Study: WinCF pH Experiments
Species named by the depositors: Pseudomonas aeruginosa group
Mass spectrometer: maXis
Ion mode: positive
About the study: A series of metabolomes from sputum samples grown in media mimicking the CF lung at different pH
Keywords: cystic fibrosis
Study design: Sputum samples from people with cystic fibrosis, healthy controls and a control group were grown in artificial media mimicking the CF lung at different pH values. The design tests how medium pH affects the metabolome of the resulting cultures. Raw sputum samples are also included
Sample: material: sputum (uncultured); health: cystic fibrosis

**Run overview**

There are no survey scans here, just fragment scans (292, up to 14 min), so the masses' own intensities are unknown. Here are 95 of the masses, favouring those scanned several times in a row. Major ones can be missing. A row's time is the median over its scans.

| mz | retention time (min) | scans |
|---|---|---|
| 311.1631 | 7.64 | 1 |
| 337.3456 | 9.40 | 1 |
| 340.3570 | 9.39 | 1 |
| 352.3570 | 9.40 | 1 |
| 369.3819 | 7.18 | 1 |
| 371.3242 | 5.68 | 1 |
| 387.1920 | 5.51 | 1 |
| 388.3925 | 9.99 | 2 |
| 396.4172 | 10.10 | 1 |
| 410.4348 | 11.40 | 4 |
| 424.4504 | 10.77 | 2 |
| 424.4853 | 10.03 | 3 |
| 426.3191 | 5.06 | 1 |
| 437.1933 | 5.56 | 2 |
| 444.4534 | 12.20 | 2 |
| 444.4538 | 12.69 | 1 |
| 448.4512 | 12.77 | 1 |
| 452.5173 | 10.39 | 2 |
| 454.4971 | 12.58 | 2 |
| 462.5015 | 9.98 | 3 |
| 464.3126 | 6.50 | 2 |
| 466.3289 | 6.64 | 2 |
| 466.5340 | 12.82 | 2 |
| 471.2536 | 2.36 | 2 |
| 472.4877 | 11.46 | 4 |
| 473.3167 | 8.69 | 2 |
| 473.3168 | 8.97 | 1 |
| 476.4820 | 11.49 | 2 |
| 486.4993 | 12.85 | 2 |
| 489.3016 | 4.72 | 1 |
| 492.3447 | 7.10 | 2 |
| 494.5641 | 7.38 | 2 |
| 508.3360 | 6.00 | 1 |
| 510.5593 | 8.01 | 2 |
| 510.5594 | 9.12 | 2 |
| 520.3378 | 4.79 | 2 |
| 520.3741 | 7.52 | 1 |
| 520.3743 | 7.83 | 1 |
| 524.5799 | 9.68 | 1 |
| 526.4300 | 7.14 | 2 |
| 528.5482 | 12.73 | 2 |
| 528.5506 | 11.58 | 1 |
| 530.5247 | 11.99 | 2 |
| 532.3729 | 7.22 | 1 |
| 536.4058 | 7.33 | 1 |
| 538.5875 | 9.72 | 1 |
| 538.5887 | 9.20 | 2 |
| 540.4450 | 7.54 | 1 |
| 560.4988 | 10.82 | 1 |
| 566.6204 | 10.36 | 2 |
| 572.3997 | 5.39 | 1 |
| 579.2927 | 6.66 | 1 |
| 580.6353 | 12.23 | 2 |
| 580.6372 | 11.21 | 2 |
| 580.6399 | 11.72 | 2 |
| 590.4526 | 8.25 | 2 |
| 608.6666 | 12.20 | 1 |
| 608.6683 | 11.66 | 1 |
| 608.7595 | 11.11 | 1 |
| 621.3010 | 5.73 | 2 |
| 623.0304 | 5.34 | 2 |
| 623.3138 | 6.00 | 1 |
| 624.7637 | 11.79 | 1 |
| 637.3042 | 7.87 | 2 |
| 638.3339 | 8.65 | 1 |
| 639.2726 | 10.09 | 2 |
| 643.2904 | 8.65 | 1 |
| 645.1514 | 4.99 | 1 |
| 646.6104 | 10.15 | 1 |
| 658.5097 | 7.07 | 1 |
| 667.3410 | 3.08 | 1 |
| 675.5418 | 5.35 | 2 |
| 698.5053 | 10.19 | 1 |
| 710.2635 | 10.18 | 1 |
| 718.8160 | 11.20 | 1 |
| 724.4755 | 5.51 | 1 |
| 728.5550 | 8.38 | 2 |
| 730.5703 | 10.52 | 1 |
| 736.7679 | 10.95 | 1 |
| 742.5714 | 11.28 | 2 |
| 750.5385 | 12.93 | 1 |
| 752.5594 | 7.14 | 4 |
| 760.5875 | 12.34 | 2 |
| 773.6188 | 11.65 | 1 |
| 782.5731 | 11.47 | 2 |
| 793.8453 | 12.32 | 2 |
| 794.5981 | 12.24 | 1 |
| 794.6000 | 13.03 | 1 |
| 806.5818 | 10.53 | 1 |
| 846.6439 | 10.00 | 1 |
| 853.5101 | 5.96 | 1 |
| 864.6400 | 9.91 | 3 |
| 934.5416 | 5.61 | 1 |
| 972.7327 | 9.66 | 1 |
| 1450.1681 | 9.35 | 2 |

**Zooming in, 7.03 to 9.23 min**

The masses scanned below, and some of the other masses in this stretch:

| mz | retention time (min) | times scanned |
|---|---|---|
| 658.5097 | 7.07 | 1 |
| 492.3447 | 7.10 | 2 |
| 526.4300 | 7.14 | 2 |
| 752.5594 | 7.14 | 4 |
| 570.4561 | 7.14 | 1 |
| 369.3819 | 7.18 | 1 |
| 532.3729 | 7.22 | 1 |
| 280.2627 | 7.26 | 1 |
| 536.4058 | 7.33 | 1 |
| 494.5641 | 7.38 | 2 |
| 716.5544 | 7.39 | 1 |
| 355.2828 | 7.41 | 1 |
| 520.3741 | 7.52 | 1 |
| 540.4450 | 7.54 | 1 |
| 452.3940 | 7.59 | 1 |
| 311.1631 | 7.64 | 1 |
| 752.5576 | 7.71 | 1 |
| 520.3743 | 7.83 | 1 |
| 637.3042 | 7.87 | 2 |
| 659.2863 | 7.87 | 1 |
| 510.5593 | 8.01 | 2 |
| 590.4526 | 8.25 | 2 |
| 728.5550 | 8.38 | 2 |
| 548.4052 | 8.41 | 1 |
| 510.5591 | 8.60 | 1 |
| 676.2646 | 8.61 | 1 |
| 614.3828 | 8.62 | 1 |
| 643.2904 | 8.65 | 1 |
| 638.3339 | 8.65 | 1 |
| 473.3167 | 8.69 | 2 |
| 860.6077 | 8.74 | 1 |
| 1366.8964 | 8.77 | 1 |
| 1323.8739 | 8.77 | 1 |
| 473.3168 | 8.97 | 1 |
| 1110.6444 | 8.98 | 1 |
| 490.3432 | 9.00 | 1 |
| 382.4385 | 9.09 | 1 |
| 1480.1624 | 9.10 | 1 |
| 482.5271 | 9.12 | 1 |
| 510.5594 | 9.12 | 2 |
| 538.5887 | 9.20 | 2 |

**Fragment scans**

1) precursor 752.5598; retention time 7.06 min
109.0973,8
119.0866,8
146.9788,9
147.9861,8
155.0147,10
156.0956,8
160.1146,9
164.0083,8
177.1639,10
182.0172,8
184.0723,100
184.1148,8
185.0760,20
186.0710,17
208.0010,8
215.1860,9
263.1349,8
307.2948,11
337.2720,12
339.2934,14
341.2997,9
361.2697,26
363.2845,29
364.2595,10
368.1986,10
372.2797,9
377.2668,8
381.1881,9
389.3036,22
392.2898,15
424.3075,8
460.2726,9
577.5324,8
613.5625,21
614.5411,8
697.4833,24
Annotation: Ion formula probably C43H79NO7P+.
Peak assignments:
  177.1639: C13H21+
  208.0010: C5H7NO6P+
  337.2720: C21H37O3+
  339.2934: C24H37N+•
  364.2595: C18H39NO4P+
  377.2668: C23H37O4+
  389.3036: C25H41O3+
  392.2898: C20H43NO4P+

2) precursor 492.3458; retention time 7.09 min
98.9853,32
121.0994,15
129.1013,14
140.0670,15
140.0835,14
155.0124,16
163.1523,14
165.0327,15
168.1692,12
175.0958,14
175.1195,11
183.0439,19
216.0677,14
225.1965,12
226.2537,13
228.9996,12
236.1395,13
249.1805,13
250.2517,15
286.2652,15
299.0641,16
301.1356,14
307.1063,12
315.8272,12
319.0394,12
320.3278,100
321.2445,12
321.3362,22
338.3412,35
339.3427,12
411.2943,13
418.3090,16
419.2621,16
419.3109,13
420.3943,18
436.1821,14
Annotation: Ion formula probably C25H51NO6P+. A better scan would help confirm this.

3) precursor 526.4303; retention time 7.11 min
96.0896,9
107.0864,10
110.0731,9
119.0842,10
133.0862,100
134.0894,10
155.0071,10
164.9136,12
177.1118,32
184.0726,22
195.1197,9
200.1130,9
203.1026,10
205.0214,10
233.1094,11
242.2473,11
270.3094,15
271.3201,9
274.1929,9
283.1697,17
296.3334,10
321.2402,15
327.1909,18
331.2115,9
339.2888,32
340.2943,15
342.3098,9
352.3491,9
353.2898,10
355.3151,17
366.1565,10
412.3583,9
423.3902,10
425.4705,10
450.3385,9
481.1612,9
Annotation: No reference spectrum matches. Formula: undetermined. Small ions: 133.0862 C6H13O3+, 107.0864 C8H11+. Commonly read as 133.0862 (polyethylene glycol unit), though other structures fit.

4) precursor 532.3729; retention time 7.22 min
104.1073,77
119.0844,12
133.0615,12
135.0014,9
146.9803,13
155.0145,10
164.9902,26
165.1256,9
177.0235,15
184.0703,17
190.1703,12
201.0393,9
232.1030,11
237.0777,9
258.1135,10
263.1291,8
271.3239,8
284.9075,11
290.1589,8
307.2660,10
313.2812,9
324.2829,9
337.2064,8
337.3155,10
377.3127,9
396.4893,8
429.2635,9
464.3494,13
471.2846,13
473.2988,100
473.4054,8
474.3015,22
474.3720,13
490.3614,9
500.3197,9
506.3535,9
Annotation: A weak lead: LPC O-18:0, C26H56NO6P, [M+Na]+.
Peak assignments:
  104.1073: C5H14NO+
  119.0844: C9H11+
  165.1256: C9H18NaO+
  190.1703: C14H22+•
  464.3494: C24H51NO5P+
  473.2988: C23H47NaO6P+
  474.3720: C26H53NO4P+
  490.3614: C24H54NNaO5P+

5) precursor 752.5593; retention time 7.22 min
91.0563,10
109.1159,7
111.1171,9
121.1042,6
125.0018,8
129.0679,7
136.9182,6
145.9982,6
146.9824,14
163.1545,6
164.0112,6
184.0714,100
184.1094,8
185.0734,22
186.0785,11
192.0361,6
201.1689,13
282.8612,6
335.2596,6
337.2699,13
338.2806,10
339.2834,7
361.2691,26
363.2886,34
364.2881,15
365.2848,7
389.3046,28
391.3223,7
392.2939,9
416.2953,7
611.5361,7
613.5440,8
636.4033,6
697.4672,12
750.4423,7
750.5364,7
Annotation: Ion formula probably C43H79NO7P+.

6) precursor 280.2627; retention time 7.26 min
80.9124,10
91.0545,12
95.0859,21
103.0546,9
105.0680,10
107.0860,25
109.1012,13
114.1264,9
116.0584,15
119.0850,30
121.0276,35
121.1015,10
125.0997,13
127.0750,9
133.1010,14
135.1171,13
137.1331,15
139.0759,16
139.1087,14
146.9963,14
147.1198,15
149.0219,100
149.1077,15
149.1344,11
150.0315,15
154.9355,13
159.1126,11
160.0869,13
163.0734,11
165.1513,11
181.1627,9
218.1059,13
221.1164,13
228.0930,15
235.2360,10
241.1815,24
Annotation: Ion formula probably C18H34NO+. Some main peaks are unassigned, so the spectrum may be mixed.

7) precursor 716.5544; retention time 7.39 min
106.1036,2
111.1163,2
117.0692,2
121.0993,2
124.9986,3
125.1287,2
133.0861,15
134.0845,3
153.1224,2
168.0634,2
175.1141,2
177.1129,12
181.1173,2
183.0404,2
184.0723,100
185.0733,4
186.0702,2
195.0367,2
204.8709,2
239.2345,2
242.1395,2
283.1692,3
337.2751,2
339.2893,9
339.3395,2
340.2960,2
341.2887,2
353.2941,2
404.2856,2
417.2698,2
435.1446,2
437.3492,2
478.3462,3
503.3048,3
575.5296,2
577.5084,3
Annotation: A weak lead: PC O-32:2, C40H79NO7P, [M]+.
Peak assignments:
  339.2893: C21H39O3+

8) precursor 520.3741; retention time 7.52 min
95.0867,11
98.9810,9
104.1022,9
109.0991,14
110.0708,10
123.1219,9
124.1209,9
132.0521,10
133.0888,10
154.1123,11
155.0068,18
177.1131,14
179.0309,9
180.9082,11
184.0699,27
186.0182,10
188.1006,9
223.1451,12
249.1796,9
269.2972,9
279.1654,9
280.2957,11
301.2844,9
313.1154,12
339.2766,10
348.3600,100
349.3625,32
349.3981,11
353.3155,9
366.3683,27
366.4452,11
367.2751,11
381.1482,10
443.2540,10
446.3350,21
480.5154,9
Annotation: Ion formula probably C27H55NO6P+. A better scan would help confirm this.

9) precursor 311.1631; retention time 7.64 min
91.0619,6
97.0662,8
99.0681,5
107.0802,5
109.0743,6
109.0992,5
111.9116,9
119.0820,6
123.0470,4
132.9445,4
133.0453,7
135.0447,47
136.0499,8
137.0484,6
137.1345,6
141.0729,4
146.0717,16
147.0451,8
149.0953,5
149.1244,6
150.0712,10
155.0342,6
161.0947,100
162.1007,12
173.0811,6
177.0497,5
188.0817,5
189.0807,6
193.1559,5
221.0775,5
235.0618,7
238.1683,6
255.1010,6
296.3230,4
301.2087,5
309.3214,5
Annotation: [M+H]+ of C20H22O3; best candidate, uncertain: Avobenzone, COc1ccc(C(=O)CC(=O)c2ccc(C(C)(C)C)cc2)cc1.

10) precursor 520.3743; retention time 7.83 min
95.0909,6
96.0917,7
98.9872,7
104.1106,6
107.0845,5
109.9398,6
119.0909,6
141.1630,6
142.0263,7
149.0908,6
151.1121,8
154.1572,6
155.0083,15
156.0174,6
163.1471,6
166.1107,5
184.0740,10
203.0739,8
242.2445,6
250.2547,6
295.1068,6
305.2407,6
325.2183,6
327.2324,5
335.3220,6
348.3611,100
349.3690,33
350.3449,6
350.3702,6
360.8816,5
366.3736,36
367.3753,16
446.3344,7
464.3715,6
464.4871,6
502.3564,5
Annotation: Likely the lipid LPE O-22:2 (C27H54NO6P, [M+H]+).
Peak assignments:
  107.0845: C8H11+
  141.1630: C10H21+
  142.0263: C2H9NO4P+
  151.1121: C10H15O+
  163.1471: C12H19+
  348.3611: C24H46N+
  366.3736: C24H48NO+

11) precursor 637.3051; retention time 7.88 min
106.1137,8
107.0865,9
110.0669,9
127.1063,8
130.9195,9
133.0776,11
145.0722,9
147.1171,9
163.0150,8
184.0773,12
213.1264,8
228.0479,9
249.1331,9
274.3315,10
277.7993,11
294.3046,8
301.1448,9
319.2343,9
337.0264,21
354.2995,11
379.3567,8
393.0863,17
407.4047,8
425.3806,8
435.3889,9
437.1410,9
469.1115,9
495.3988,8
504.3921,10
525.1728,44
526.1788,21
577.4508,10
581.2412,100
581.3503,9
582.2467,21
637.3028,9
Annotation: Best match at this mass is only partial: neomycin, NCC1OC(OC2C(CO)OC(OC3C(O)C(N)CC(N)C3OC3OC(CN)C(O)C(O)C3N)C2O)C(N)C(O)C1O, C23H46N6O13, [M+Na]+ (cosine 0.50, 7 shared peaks). Formula: undetermined. Precursor loses C4H8 to 581.2412. Small ions: 147.1171 C11H15+.

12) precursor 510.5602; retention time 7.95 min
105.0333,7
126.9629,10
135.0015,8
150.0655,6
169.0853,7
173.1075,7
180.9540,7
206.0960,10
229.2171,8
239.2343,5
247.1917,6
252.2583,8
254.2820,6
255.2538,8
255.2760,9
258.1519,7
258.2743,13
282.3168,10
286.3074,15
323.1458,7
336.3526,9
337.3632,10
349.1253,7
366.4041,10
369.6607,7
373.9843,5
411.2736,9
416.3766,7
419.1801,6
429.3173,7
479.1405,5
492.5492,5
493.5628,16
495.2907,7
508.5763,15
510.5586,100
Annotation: Ion formula probably C34H72NO+.

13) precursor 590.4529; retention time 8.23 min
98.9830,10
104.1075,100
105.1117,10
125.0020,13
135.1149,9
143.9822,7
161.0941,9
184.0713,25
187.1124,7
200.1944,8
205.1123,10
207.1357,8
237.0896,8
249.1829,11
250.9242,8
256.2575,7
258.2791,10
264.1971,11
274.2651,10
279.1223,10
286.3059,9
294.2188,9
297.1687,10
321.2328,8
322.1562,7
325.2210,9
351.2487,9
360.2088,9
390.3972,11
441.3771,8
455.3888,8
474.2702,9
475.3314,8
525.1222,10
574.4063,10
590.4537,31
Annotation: Ion formula probably C32H65NO6P+. Class: Glycerophospholipids.
Peak assignments:
  98.9830: H4O4P+
  104.1075: C5H14NO+
  187.1124: C13H15O+
  258.2791: C16H36NO+
  264.1971: C16H26NO2+
  294.2188: C14H33NO3P+
  455.3888: C31H51O2+
  590.4537: C32H65NO6P+ (precursor)

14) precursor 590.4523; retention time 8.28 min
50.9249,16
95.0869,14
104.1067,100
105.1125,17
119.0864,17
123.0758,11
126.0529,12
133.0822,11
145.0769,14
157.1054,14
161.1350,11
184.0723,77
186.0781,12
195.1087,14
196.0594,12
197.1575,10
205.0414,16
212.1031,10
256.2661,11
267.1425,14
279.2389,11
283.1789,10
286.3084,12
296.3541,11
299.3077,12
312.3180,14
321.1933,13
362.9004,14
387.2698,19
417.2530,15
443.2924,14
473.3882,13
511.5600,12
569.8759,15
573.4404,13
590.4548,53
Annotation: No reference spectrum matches. Formula: undetermined. Small ions: 119.0864 C9H11+, 104.1067 C5H14NO+. Commonly read as 104.1067 (choline), though other structures fit.

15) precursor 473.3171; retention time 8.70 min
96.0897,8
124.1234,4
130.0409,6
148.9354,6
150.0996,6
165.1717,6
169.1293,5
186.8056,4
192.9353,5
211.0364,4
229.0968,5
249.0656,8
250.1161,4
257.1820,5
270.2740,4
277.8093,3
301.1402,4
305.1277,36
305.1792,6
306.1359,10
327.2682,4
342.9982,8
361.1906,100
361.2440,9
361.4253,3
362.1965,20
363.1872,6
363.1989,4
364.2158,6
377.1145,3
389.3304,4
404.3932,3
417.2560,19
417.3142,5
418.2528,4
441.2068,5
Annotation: C29H46O3P+; most likely C29H45O3P as [M+H]+. No structure assigned.
Structure candidates for C29H45O3P [M+H]+, most likely first:
  CC(C)(C)c1ccc(OP(C)(=O)Oc2ccc(C(C)(C)C)cc2C(C)(C)C)c(C(C)(C)C)c1 25%
  bis(2,4-ditert-butylphenyl) methyl phosphite, COP(Oc1ccc(C(C)(C)C)cc1C(C)(C)C)Oc1ccc(C(C)(C)C)cc1C(C)(C)C 14%
  Cc1cc(C(C)(C)C)c(OP(O)Oc2ccc(C(C)(C)C)cc2C(C)(C)C)c(C(C)(C)C)c1 11%
  none of these 50%
Peak assignments:
  249.0656: C13H14O3P+
  305.1277: C17H22O3P+
  306.1359: C17H23O3P+•
  361.1906: C21H30O3P+
  417.2560: C25H38O3P+

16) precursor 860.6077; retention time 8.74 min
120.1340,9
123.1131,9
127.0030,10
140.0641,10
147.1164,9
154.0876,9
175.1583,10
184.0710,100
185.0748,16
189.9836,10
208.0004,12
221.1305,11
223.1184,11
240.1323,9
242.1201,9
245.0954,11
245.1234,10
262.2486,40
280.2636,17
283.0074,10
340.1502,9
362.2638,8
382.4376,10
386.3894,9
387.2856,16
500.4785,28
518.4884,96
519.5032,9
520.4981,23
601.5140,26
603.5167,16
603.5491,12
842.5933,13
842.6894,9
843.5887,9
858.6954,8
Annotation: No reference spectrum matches. Formula: undetermined. Precursor loses H2O to 842.5933. Small ions: 147.1164 C11H15+, 127.0030 C5H3O4+.

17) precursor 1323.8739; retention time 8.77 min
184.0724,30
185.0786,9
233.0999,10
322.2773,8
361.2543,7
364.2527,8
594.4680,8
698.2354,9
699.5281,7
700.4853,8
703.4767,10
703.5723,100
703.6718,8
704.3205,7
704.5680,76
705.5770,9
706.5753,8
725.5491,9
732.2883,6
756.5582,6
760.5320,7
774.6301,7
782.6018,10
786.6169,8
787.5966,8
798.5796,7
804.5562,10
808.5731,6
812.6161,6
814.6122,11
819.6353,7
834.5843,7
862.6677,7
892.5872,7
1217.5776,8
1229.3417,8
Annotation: Ion formula probably C73H129O16P2+. Some main peaks are unassigned, so the spectrum may be mixed.

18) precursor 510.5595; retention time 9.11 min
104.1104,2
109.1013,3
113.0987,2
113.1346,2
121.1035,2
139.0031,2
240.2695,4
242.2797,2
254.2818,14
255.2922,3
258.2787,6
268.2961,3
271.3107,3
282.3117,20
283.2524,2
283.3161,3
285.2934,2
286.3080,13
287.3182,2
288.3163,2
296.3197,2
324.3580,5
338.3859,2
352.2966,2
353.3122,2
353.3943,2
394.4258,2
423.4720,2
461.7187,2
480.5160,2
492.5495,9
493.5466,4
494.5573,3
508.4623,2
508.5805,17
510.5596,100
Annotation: Ion formula probably C34H72NO+.

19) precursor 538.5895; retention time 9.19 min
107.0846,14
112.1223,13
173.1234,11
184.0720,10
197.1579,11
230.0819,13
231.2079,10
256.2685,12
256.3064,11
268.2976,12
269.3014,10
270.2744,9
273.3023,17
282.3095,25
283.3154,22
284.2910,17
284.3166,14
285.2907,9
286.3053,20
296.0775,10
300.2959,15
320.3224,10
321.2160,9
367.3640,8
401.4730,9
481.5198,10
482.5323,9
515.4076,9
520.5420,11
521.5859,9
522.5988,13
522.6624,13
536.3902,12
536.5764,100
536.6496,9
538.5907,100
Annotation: Ion formula probably C36H76NO+. A better scan would help confirm this.

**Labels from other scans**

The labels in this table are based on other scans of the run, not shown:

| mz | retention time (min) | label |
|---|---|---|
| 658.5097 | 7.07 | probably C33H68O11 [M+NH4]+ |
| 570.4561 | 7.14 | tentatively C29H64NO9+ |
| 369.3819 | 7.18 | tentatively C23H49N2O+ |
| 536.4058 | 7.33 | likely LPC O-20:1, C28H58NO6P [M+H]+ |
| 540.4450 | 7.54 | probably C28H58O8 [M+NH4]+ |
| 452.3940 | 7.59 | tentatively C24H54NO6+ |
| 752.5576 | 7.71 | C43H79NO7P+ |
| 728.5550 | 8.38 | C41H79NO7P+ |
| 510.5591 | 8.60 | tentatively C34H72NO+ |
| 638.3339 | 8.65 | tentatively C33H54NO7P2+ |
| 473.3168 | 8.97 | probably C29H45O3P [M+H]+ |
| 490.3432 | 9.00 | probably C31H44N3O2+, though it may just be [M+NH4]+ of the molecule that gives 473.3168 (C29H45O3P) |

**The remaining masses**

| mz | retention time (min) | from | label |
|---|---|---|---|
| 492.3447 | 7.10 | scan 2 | tentatively C25H51NO6P+ |
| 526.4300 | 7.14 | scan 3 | no label |
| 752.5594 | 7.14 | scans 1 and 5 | tentatively C43H79NO7P+ |
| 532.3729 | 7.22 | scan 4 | tentatively LPC O-18:0, C26H56NO6P [M+Na]+ |
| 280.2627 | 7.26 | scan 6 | tentatively C18H34NO+ (the spectrum may be mixed) |
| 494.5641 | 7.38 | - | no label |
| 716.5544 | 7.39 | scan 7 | tentatively PC O-32:2, C40H79NO7P [M]+ |
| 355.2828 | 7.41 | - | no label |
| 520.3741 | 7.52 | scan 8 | tentatively C27H55NO6P+ |
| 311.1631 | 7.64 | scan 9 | tentatively Avobenzone, C20H22O3 [M+H]+ |
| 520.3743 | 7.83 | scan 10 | likely LPE O-22:2, C27H54NO6P [M+H]+ |
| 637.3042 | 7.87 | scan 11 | no label |
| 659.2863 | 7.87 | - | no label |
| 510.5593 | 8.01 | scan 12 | tentatively C34H72NO+ |
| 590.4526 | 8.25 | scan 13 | tentatively C32H65NO6P+ |
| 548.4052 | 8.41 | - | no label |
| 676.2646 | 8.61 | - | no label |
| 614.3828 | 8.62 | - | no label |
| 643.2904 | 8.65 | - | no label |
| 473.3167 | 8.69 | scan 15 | probably C29H45O3P [M+H]+ |
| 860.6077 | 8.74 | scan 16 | no label |
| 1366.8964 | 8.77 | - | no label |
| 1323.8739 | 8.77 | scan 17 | tentatively C73H129O16P2+ (the spectrum may be mixed) |
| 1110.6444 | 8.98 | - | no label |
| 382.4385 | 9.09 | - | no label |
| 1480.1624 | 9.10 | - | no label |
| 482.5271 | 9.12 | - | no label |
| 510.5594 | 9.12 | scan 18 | tentatively C34H72NO+ |
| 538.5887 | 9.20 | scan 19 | tentatively C36H76NO+ |